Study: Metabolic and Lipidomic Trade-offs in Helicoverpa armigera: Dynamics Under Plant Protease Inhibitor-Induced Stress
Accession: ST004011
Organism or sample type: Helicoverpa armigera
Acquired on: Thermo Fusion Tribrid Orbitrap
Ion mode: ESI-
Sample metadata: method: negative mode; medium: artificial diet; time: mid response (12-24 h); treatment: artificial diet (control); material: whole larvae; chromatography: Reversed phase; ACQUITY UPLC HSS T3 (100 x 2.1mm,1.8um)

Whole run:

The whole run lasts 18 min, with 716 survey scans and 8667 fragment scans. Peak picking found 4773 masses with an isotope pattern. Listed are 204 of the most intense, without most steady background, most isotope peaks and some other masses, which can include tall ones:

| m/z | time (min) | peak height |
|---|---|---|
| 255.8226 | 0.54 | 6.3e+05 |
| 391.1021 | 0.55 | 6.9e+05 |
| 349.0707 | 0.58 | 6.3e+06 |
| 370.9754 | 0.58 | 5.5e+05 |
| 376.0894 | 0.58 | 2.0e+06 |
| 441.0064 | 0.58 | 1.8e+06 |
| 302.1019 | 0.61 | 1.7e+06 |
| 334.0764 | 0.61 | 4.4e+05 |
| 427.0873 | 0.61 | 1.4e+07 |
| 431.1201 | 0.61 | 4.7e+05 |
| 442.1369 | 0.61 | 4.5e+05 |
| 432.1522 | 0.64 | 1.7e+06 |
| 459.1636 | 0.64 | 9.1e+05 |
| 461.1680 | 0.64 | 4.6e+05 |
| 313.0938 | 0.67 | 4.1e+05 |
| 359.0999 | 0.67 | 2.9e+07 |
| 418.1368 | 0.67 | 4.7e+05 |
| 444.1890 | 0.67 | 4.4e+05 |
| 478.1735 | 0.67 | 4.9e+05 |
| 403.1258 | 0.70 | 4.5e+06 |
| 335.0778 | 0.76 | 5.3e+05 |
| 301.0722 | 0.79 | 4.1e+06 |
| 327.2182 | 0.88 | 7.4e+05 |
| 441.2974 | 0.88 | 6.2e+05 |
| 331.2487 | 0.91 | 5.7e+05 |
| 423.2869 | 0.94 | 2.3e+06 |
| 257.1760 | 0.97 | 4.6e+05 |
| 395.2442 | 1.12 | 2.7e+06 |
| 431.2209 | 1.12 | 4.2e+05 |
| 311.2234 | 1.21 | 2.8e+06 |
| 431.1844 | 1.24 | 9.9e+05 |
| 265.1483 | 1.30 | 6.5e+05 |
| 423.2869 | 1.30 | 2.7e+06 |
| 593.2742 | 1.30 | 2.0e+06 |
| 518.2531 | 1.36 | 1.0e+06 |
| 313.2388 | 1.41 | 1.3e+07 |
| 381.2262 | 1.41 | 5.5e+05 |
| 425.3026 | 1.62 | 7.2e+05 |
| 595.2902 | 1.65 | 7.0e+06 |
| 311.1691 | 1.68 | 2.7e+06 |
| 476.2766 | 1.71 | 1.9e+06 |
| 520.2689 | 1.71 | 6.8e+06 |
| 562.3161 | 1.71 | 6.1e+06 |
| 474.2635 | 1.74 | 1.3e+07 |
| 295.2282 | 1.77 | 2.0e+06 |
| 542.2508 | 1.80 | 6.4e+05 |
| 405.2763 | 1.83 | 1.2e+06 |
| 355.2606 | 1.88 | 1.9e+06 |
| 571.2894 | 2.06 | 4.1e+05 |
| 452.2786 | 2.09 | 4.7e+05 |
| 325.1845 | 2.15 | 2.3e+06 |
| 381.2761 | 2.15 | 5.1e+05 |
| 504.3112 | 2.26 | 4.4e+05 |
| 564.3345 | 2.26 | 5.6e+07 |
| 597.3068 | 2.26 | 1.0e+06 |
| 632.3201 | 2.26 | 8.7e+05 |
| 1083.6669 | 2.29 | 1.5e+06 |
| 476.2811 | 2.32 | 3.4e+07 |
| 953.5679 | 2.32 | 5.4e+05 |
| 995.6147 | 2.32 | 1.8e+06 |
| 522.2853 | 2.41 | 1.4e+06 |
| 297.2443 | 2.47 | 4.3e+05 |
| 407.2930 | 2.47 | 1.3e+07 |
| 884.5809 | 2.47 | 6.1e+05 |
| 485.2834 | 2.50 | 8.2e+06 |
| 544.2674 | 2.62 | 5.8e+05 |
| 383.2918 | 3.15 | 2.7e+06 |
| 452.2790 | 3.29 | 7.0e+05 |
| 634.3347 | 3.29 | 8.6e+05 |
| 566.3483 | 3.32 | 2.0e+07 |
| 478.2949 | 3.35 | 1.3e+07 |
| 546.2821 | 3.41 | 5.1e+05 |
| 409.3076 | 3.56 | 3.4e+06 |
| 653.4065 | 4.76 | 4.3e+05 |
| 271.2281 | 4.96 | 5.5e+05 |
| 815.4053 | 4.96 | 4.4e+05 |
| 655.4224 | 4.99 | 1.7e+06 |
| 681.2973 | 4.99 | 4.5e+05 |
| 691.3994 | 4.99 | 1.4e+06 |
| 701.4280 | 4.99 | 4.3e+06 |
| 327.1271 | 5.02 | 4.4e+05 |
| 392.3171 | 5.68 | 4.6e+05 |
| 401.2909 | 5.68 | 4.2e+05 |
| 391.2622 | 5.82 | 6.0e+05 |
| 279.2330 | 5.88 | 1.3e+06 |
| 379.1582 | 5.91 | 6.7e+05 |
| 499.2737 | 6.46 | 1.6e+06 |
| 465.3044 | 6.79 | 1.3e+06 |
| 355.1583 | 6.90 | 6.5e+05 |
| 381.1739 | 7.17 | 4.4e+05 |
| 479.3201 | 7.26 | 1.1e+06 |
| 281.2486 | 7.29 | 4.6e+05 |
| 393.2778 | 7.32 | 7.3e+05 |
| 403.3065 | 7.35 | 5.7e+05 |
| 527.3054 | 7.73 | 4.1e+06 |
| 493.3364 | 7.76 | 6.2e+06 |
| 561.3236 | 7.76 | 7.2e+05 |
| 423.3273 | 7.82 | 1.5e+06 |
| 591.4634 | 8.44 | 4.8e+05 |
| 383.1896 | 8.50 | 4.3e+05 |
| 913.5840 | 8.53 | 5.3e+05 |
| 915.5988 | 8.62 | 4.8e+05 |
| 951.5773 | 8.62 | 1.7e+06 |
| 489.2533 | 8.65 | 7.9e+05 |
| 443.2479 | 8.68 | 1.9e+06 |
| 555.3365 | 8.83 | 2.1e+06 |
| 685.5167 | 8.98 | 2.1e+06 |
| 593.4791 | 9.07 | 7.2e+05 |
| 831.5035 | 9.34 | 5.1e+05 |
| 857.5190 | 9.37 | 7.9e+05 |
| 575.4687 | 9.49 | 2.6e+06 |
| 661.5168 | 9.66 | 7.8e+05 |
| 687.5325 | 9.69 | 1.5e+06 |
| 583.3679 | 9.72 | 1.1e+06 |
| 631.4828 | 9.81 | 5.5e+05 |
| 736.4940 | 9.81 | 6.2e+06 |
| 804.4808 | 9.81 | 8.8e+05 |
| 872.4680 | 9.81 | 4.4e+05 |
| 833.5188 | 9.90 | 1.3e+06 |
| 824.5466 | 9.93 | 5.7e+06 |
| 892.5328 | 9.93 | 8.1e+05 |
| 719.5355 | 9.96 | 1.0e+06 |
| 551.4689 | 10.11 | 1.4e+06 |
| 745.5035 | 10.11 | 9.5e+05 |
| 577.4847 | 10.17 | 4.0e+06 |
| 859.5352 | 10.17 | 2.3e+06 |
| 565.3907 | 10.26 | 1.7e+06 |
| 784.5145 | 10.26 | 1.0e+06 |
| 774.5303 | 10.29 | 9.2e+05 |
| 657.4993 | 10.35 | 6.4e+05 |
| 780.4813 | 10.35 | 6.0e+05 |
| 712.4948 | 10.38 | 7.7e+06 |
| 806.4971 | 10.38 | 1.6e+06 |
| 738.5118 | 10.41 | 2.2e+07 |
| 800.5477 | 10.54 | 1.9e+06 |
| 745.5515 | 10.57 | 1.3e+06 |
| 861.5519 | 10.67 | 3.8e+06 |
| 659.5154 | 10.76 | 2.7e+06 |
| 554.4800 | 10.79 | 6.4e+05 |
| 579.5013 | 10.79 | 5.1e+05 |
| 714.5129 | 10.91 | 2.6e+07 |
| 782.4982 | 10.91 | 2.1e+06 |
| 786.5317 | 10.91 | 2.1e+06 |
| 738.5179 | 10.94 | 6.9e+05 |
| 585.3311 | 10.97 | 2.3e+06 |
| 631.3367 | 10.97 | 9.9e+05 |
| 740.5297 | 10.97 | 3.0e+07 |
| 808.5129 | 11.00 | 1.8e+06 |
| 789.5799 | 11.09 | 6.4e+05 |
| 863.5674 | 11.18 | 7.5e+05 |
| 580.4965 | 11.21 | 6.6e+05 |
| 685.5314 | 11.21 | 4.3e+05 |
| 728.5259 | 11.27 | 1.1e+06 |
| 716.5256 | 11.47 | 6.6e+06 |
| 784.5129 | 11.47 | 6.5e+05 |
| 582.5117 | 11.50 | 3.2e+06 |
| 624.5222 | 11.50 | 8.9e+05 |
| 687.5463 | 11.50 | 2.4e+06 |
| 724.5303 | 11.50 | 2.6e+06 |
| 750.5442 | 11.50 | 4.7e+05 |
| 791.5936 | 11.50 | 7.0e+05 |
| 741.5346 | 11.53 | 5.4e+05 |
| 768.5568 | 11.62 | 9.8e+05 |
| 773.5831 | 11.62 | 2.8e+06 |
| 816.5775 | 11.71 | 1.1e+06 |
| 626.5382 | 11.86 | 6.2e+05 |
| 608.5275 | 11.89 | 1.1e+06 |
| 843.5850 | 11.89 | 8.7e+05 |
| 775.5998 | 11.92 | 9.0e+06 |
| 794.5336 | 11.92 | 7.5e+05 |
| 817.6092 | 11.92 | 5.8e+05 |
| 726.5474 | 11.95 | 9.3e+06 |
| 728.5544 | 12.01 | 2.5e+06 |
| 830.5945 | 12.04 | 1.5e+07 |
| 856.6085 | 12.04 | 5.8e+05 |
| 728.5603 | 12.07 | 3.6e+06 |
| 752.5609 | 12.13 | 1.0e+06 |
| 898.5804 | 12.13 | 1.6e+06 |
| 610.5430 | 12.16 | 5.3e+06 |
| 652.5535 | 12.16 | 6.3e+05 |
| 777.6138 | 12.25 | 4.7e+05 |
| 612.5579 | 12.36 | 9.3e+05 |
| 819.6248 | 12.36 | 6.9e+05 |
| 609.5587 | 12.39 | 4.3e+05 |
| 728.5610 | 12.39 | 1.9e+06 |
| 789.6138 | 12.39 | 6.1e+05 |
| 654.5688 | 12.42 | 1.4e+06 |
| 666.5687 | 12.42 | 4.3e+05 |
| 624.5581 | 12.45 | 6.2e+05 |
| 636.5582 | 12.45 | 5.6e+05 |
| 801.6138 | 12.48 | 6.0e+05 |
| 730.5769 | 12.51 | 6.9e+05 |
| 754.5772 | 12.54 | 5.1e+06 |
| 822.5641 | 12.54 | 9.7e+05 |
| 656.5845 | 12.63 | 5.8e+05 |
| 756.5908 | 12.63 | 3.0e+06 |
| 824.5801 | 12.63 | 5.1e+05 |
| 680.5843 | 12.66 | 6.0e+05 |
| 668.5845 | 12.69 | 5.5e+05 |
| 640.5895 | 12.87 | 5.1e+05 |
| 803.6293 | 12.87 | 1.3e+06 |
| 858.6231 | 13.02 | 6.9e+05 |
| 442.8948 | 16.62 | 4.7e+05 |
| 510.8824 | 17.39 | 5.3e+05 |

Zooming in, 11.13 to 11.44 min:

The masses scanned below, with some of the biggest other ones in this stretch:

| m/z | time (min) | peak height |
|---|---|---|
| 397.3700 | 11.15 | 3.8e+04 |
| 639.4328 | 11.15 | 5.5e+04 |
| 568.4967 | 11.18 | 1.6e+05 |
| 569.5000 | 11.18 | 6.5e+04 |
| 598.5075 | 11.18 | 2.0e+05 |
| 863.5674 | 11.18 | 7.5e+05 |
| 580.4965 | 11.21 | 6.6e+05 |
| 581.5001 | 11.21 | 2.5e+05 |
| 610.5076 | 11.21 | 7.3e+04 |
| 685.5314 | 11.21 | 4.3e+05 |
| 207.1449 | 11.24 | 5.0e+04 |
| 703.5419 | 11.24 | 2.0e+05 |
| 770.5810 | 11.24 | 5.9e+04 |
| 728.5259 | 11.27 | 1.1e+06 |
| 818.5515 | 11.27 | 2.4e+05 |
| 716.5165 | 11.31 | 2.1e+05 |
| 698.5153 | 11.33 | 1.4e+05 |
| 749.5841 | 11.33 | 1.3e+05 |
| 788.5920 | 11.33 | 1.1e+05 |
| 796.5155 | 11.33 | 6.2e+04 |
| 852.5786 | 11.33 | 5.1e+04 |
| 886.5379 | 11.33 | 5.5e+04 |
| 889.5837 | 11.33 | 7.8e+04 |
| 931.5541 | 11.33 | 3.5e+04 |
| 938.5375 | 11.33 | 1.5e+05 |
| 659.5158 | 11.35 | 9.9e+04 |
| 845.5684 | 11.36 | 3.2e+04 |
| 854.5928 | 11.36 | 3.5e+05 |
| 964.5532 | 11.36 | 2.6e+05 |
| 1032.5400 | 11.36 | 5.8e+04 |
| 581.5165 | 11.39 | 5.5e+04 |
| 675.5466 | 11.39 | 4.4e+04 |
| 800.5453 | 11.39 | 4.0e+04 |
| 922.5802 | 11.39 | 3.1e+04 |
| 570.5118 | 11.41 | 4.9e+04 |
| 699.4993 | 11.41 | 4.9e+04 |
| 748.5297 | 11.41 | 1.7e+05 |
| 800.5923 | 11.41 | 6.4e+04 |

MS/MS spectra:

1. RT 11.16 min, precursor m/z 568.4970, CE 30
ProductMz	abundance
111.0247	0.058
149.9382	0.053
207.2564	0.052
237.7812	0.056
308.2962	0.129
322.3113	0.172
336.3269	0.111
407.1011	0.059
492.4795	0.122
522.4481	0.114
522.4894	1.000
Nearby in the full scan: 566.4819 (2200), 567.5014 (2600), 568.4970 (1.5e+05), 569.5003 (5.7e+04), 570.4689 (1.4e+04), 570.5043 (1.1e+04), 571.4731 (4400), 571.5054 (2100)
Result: Ion formula C34H66NO5-; adduct and structure open. Estimated probability 0.99.
Annotated peaks: 308.2962 C20H38NO-; 322.3113 C21H40NO-; 336.3269 C22H42NO-; 492.4795 C32H62NO2-; 522.4894 C33H64NO3-

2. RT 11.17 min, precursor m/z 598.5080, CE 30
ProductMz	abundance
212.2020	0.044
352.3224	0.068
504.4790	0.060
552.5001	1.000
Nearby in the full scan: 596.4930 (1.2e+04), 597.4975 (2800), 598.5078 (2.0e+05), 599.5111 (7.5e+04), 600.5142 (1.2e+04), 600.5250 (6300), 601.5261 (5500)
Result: Ion formula C35H68NO6-; adduct and structure open. Estimated probability 0.98.
Annotated peaks: 212.2020 C13H26NO-; 352.3224 C22H42NO2-; 504.4790 C33H62NO2-; 552.5001 C34H66NO4-

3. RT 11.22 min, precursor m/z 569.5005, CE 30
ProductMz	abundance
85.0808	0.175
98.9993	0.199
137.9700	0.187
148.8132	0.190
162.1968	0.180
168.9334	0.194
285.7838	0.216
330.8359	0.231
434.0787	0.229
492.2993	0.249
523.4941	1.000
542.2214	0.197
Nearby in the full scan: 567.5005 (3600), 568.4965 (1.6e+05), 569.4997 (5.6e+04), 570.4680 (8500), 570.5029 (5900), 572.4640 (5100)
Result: Tentative composition C34H66NO5-. The selected precursor is its M+1 isotope peak.

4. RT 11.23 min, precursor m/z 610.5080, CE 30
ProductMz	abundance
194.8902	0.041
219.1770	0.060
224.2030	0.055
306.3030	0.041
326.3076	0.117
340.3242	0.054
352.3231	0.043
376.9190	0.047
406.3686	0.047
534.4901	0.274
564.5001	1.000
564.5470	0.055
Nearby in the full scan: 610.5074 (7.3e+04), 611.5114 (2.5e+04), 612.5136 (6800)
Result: Ion formula C36H68NO6-; adduct and structure open. Estimated probability 0.91.
Annotated peaks: 224.2030 C14H26NO-; 326.3076 C20H40NO2-; 352.3231 C22H42NO2-; 406.3686 C26H48NO2-; 534.4901 C34H64NO3-; 564.5001 C35H66NO4-

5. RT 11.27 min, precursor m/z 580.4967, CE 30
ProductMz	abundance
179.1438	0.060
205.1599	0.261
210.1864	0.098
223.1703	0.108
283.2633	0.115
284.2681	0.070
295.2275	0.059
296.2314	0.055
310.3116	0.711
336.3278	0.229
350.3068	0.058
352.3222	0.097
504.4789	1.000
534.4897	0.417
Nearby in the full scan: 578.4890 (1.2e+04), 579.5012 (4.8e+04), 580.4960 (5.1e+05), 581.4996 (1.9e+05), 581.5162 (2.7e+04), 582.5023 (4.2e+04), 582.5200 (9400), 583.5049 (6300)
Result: Tentative composition C35H66NO5-. Estimated probability 0.85.
Annotated peaks: 179.1438 C12H19O-; 205.1599 C14H21O-; 210.1864 C13H24NO-; 223.1703 C14H23O2-; 283.2633 C18H35O2-; 295.2275 C18H31O3-; 310.3116 C20H40NO-; 336.3278 C22H42NO-; 350.3068 C22H40NO2-; 352.3222 C22H42NO2-; 504.4789 C33H62NO2-; 534.4897 C34H64NO3-

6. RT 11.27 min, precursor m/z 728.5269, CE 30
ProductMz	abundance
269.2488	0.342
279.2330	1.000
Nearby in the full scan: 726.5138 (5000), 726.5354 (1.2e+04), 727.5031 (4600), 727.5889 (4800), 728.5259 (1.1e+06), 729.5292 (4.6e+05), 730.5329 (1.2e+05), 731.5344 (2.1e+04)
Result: Level 3: PE 17:0_18:2 | C40H76NO8P | [M-H]-.
Annotated peaks: 269.2488 C17H33O2-; 279.2330 C18H31O2-

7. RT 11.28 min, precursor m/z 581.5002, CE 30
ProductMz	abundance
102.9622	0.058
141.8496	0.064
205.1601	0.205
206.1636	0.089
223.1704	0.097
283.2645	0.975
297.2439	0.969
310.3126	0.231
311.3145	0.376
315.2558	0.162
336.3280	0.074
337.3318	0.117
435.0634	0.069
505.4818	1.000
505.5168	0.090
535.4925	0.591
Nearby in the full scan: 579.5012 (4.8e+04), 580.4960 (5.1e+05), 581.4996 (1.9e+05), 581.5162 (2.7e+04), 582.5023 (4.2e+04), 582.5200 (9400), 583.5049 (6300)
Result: Tentative composition C35H66NO5-. The selected precursor is its M+1 isotope peak. Estimated probability 0.83.

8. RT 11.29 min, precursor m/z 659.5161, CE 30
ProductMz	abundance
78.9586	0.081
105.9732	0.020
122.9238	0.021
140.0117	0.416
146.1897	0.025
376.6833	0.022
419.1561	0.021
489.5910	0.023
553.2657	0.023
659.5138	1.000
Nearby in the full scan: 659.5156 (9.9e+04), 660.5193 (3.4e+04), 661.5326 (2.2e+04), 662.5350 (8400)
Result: Likely formula C36H73N2O6P ([M-H]-, ion C36H72N2O6P-). Estimated probability 0.82. Class: Organic phosphoric acids and derivatives.
Annotated peaks: 78.9586 O3P-; 140.0117 C2H7NO4P-; 659.5138 C36H72N2O6P- (precursor)

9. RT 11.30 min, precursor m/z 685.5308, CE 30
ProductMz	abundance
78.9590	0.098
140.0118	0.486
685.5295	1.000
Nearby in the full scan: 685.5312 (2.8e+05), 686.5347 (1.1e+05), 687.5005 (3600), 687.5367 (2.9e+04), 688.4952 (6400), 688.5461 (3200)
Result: Tentatively the lipid PE-Cer 36:2;O2 (C38H75N2O6P, [M-H]-). Estimated probability 0.50.
Annotated peaks: 78.9590 O3P-; 140.0118 C2H7NO4P-; 685.5295 C38H74N2O6P- (precursor)

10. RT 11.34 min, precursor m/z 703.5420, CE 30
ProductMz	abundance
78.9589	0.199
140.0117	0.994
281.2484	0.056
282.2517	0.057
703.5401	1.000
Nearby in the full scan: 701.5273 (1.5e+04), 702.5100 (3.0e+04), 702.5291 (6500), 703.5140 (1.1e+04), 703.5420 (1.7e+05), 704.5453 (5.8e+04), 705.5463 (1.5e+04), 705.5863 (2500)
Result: Tentative composition C38H76N2O7P-. This ion alone may not settle the call. Estimated probability 0.72.
Annotated peaks: 78.9589 O3P-; 140.0117 C2H7NO4P-; 281.2484 C18H33O2-; 703.5401 C38H76N2O7P- (precursor)

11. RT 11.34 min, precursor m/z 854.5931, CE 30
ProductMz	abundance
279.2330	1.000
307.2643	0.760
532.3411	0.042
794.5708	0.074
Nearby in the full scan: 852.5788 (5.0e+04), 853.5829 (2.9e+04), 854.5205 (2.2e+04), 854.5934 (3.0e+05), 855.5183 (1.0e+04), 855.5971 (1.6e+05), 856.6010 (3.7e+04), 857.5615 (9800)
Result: Level 3: PC 18:2_20:2 | C46H84NO8P | [M+HCOO]-.
Annotated peaks: 279.2330 C18H31O2-; 307.2643 C20H35O2-; 532.3411 C27H51NO7P-; 794.5708 C45H81NO8P-

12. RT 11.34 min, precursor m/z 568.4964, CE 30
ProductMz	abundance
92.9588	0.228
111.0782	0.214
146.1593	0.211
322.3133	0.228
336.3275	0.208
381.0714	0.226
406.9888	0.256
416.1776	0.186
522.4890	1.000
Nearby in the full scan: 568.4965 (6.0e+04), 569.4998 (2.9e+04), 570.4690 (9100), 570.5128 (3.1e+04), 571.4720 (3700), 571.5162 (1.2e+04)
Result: Tentative composition C34H66NO5-. Estimated probability 0.86.
Annotated peaks: 322.3133 C21H40NO-; 336.3275 C22H42NO-; 522.4890 C33H64NO3-

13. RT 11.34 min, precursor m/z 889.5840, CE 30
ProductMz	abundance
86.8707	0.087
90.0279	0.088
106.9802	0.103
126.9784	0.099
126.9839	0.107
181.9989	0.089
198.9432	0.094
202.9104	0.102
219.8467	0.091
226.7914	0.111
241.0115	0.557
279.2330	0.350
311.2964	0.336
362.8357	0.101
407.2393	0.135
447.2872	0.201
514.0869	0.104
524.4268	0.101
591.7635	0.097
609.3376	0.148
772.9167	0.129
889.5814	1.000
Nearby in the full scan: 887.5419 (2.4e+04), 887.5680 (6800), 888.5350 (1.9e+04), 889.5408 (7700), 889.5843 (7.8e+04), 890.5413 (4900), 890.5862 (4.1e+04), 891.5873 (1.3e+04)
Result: phosphatidylinositol; PI 18:2_20:0; C47H87O13P; [M-H]-.
Annotated peaks: 241.0115 C6H10O8P-; 279.2330 C18H31O2-; 311.2964 C20H39O2-; 407.2393 C30H31O-; 447.2872 C23H44O6P-; 609.3376 C29H54O11P-; 889.5814 C47H86O13P- (precursor)

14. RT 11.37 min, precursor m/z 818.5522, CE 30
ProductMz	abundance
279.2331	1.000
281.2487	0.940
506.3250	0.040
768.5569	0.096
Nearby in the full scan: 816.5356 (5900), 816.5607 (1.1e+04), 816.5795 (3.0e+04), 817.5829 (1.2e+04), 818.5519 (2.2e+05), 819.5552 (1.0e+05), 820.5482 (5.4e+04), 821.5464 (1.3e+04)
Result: Tentative composition C44H82ClNO8P-. Estimated probability 0.66.
Annotated peaks: 279.2331 C18H31O2-; 281.2487 C18H33O2-

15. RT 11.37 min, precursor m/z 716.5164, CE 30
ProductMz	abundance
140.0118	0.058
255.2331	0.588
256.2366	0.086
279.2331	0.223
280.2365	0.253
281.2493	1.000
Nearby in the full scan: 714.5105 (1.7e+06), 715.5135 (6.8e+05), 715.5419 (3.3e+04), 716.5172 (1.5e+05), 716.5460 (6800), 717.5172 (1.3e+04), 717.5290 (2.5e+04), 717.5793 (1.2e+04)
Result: Probably PE 34:2, C39H74NO8P, as [M-H]-. The selected precursor is its M+2 isotope peak. Estimated probability 0.75.

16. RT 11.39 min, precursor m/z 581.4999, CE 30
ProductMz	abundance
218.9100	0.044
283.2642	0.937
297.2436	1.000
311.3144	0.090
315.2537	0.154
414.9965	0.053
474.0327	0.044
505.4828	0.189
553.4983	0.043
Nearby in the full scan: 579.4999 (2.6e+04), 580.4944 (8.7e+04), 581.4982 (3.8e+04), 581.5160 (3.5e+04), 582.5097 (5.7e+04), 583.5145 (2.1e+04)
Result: Tentative composition C35H66NO5-. The selected precursor is its M+1 isotope peak. Estimated probability 0.75.

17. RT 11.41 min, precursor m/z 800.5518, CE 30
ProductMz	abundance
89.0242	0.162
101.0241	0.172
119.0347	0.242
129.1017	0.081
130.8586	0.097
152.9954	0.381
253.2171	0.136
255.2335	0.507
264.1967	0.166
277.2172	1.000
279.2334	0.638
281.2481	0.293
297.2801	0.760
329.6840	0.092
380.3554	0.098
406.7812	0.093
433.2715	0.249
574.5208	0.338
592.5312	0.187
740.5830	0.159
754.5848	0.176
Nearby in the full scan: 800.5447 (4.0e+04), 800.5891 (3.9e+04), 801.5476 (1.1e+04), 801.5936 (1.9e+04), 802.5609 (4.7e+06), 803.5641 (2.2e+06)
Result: Formula: undetermined. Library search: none.

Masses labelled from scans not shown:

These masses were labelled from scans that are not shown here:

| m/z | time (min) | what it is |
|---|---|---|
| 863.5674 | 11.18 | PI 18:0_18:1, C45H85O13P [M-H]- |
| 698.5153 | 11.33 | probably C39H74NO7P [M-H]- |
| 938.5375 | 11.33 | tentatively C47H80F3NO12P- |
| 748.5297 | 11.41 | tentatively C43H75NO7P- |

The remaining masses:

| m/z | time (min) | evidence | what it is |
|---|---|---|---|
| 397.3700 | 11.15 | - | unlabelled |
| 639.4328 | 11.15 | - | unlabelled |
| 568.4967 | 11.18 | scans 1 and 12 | C34H66NO5- |
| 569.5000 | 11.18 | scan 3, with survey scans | probably an isotope peak of 568.4967 |
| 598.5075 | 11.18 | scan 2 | C35H68NO6- |
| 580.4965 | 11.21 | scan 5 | tentatively C35H66NO5- |
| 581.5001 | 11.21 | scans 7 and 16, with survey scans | probably an isotope peak of 580.4965 |
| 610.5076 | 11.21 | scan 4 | C36H68NO6- |
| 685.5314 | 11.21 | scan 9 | tentatively PE-Cer 36:2;O2, C38H75N2O6P [M-H]- |
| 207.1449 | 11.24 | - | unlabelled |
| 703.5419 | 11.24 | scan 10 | tentatively C38H76N2O7P- |
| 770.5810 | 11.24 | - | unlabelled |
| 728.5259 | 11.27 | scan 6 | PE 17:0_18:2, C40H76NO8P [M-H]- |
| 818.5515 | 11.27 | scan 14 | tentatively C44H82ClNO8P- |
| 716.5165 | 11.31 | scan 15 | perhaps an isotope peak of C39H73NO8P- |
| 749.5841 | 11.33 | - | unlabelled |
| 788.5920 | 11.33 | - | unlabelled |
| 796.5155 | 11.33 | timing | probably [M-H+HCOONa]- of the molecule that gives 728.5259 (PE 17:0_18:2) |
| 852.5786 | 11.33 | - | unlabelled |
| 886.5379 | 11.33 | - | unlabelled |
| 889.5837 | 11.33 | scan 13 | PI 18:2_20:0, C47H87O13P [M-H]- |
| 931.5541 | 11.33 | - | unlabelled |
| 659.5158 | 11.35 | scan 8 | probably C36H73N2O6P [M-H]- |
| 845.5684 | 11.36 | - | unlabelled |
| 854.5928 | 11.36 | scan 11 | PC 18:2_20:2, C46H84NO8P [M+HCOO]- |
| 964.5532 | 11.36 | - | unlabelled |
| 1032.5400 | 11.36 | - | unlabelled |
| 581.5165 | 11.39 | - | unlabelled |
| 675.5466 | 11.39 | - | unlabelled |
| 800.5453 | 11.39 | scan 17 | unlabelled |
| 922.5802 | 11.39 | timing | probably [M+HCOO+HCOONa]- of the molecule that gives 854.5928 (PC 18:2_20:2) |
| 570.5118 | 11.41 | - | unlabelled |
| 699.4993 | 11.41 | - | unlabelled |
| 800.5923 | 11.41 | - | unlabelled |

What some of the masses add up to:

- At 11.27 min, 2 masses probably come from one molecule, PE 17:0_18:2 (C40H76NO8P): 728.5259 [M-H]- and 796.5155 [M-H+HCOONa]-.
- At 11.36 min, 2 masses probably come from one molecule, PC 18:2_20:2 (C46H84NO8P): 854.5928 [M+HCOO]- and 922.5802 [M+HCOO+HCOONa]-.